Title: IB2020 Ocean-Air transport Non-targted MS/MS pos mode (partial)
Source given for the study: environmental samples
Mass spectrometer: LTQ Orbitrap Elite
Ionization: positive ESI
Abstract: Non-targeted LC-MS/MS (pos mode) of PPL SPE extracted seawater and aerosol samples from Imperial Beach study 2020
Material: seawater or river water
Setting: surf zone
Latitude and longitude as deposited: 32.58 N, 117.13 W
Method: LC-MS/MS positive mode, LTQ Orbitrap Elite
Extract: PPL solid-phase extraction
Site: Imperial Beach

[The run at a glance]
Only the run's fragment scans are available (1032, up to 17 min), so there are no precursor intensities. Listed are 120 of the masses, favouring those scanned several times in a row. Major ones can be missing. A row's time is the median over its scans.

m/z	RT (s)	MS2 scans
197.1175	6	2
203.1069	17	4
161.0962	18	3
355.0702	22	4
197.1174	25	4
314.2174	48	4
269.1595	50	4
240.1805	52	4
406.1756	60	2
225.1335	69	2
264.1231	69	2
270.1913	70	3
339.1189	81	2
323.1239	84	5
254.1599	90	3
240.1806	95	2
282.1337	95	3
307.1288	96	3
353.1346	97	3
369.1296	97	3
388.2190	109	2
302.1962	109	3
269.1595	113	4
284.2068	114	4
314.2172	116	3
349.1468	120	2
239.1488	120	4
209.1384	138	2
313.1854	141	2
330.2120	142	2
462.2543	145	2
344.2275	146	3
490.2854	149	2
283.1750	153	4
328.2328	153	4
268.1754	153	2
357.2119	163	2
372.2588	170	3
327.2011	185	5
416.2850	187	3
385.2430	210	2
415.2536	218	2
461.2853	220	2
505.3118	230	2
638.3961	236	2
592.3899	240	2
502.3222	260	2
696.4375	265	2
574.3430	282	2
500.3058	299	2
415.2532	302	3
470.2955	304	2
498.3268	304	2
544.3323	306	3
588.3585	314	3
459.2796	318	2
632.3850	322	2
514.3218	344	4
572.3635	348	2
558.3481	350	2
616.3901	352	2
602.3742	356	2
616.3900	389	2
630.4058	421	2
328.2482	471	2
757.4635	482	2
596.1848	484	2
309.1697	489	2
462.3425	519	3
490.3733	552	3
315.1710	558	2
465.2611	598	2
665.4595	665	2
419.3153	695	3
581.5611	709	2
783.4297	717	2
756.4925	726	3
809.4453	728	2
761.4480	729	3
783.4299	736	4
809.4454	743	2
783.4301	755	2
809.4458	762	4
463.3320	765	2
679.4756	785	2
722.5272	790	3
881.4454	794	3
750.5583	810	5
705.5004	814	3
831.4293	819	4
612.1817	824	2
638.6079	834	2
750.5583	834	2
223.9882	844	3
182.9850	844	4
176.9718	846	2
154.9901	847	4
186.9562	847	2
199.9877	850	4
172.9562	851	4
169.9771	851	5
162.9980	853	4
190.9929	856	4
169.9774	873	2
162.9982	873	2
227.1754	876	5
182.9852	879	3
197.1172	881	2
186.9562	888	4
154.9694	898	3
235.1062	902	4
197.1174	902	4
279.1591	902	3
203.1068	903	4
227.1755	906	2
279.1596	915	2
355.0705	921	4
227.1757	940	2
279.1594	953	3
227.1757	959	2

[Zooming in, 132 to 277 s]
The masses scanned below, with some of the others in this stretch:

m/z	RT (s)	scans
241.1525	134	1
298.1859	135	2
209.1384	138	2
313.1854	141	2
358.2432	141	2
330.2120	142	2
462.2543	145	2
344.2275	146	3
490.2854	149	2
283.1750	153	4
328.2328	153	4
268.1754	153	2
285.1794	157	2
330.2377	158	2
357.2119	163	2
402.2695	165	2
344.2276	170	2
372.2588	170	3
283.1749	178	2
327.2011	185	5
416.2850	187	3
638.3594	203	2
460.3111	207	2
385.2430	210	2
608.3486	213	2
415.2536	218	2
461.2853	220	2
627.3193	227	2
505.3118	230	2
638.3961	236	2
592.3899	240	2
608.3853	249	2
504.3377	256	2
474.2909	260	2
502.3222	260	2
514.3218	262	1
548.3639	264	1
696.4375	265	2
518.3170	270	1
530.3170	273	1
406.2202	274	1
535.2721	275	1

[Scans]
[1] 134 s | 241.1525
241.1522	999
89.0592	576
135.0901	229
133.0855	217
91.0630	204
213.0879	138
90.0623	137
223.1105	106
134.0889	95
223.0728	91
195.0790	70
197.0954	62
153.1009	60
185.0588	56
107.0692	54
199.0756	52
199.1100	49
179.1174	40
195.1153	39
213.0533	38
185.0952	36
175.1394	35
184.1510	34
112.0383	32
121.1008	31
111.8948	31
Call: Fragments with one fitting formula: 121.1008 C9H13+, 89.0592 C4H9O2+.

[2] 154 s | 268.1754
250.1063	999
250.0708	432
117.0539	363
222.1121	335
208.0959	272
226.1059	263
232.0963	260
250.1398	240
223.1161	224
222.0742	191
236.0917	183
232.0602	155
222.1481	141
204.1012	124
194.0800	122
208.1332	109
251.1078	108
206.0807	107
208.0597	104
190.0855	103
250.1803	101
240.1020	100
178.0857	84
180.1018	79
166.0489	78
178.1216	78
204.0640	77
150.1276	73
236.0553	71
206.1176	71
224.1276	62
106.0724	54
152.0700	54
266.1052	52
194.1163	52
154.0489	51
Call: Mass differences fit C2H7N to 223.1161. Composition C11H26NO6+; not identified further. This scan alone may not settle the call.

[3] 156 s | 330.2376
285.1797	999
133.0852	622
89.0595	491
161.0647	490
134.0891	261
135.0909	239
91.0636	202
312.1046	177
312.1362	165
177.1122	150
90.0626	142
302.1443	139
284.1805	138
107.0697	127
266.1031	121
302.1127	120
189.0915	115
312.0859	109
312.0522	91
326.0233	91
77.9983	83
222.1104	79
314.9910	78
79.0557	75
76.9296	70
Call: Mass differences fit C2H7N to 285.1797. Fragments with one fitting formula: 107.0697 C4H11O3+, 89.0595 C4H9O2+.

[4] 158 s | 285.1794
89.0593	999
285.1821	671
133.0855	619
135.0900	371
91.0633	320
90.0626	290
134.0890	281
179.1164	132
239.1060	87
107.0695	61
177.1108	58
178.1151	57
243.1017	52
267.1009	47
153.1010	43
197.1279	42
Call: Fragments with one fitting formula: 107.0695 C4H11O3+, 89.0593 C4H9O2+.

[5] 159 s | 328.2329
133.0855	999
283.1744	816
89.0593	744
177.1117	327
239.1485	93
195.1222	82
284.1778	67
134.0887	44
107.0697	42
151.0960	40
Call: Mass differences fit C2H7N to 283.1744. Likely formula C14H30O7 ([M+NH4]+, ion C14H34NO7+). Likely class: Organooxygen compounds.
Structure candidates for C14H30O7 [M+NH4]+, most likely first:
  CCOCCOCCOCCOCCOCCOCCO: 0.61
  none of these: 0.39

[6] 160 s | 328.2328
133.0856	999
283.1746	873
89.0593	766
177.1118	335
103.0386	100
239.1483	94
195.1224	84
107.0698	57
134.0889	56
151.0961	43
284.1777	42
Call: Mass differences fit C2H7N to 283.1746. Likely formula C14H30O7 ([M+NH4]+, ion C14H34NO7+).
Structure candidates for C14H30O7 [M+NH4]+, most likely first:
  CCOCCOCCOCCOCCOCCOCCO: 0.61
  none of these: 0.39

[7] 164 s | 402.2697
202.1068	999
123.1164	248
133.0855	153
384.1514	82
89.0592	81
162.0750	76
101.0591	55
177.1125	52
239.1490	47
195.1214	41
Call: Tentative composition C17H40NO9+. This scan alone may not settle the call.

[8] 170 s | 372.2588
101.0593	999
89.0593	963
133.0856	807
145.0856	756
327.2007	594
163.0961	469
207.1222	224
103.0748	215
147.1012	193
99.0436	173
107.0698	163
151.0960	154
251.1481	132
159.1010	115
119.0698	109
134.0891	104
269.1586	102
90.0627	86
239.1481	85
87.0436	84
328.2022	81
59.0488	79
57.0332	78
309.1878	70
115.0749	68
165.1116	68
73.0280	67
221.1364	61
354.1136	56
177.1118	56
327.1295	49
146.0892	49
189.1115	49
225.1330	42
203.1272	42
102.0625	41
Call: Mass differences fit C2H7N to 327.2007. Likely formula C16H34O8 ([M+NH4]+, ion C16H38NO8+).

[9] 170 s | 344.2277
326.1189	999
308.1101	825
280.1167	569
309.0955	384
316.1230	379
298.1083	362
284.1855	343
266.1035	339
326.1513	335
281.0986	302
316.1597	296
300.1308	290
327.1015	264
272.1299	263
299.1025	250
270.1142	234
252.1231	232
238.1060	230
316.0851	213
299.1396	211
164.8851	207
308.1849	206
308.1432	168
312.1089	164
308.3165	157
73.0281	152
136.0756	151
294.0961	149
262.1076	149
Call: Composition C14H34NO8+; not identified further. This scan alone may not settle the call.

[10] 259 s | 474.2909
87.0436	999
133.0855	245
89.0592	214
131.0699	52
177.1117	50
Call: Likely formula C20H40O11 ([M+NH4]+, ion C20H44NO11+). Likely class: Organooxygen compounds.
Structure candidates for C20H40O11 [M+NH4]+, most likely first:
  CC(=O)OCCOCCOCCOCCOCCOCCOCCOCCOCCO (in silico): 0.23
  none of these: 0.77

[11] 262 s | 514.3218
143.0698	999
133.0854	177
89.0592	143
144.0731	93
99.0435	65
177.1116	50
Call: Likely formula C23H44O11 ([M+NH4]+, ion C23H48NO11+).
Structure candidates for C23H44O11 [M+NH4]+, most likely first:
  C=CC(=O)OCCOCCOCCOCCOCCOCCOCCOCCOCCOCC: 0.12
  none of these: 0.88

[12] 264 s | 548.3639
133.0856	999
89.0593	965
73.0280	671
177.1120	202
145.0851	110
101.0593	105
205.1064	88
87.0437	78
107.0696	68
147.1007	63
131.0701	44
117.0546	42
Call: Likely formula C24H50O12 ([M+NH4]+, ion C24H54NO12+). Likely class: Organooxygen compounds.
Structure candidates for C24H50O12 [M+NH4]+, most likely first:
  CCOCCOCCOCCOCCOCCOCCOCCOCCOCCOCCOCCO (in silico): 0.13
  none of these: 0.87

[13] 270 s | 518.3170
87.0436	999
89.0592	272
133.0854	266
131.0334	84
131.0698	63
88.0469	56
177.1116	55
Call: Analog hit: undecaethylene glycol | OCCOCCOCCOCCOCCOCCOCCOCCOCCOCCOCCO | [M+NH4]+ | delta -2.0157 | -H2. Ion C22H48NO12+, neutral C22H44O12. The link is tentative.

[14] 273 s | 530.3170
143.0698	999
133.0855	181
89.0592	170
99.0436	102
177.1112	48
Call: Likely formula C23H44O12 ([M+NH4]+, ion C23H48NO12+).
Structure candidates for C23H44O12 [M+NH4]+, most likely first:
  C=CC(=O)OCCOCCOCCOCCOCCOCCOCCOCCOCCOCCO: 0.24
  COC(=O)C(C)=COCCOCCOCCOCCOCCOCCOCCOCCOCCO: 0.05
  CC(=O)CCC(=O)OCCOCCOCCOCCOCCOCCOCCOCCOCCO (in silico): 0.05
  none of these: 0.66

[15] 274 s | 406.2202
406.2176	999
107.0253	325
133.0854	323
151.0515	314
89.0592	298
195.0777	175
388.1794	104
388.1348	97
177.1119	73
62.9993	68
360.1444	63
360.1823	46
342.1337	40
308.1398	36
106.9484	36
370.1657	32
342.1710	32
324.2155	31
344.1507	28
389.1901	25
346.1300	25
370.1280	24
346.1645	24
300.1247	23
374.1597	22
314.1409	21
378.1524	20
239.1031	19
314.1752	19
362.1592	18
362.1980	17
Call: Tentatively OCCOCCOCCOCCOCCOCCOCCOCCCl (C16H33ClO8, [M+NH4]+).
Structure candidates for C16H33ClO8 [M+NH4]+, most likely first:
  OCCOCCOCCOCCOCCOCCOCCOCCCl: 0.70
  none of these: 0.30

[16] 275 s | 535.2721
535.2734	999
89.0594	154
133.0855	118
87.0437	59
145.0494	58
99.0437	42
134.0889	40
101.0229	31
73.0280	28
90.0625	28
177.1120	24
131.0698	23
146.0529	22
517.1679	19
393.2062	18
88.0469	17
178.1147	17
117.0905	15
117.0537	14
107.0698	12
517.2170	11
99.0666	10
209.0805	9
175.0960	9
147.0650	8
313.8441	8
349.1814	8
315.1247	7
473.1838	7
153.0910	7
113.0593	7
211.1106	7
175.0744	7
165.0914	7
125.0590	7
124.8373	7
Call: Elutes with scan 14, and the two masses fit one molecule, C23H44O12, as [M+NH4]+ there and [M+Na]+ here. So this ion is probably C23H44NaO12+.

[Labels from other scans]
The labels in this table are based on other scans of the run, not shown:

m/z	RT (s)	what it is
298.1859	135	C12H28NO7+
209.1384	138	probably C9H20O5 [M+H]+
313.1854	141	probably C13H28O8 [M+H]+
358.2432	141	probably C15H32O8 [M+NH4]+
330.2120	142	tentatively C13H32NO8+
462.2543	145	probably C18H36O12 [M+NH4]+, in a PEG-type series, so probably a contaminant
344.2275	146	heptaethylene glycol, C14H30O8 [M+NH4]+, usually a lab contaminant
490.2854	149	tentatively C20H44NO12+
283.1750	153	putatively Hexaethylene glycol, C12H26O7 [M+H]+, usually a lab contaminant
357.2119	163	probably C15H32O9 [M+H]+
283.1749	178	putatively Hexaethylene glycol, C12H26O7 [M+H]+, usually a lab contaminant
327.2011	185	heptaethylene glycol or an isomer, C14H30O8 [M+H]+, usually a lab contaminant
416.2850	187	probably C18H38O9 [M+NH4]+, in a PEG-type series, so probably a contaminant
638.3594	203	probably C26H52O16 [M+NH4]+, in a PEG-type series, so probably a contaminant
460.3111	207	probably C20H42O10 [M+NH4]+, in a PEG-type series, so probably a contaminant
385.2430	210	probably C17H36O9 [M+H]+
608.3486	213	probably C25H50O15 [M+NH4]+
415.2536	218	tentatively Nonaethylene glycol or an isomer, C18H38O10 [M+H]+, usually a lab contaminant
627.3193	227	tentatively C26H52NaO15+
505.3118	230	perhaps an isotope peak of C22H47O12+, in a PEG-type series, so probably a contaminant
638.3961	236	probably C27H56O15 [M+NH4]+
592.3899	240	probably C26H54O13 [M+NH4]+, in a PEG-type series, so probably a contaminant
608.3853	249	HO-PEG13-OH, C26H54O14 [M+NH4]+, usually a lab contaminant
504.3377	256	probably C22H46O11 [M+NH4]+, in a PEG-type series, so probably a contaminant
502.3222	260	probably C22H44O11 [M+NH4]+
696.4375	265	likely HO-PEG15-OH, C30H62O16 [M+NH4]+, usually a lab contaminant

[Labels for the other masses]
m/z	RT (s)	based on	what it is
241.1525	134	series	probably a PEG-type polymer or detergent, in a series 44.026 Da apart in neutral mass
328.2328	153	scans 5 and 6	probably C14H30O7 [M+NH4]+, in a PEG-type series, so probably a contaminant
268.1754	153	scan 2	probably C11H26NO6+
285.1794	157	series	probably a PEG-type polymer or detergent, in a series 44.026 Da apart in neutral mass
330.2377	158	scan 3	unassigned
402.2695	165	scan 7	tentatively C17H40NO9+
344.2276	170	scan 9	probably C14H34NO8+, in a PEG-type series, so probably a contaminant
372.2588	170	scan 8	probably C16H34O8 [M+NH4]+, in a PEG-type series, so probably a contaminant
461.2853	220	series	probably a PEG-type polymer or detergent, in a series 44.026 Da apart in neutral mass
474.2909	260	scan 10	probably C20H40O11 [M+NH4]+
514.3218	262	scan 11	probably C23H44O11 [M+NH4]+
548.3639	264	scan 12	probably C24H50O12 [M+NH4]+, in a PEG-type series, so probably a contaminant
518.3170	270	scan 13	probably C22H44O12 [M+NH4]+
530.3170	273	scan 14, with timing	probably [M+NH4]+ of the molecule that gives 535.2721 (C23H44O12)
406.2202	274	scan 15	tentatively OCCOCCOCCOCCOCCOCCOCCOCCCl, C16H33ClO8 [M+NH4]+, usually a lab contaminant
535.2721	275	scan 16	probably C23H44O12 [M+Na]+

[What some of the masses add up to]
- At 275 s, 2 masses probably come from one molecule, C23H44O12: 535.2721 [M+Na]+ and 530.3170 [M+NH4]+.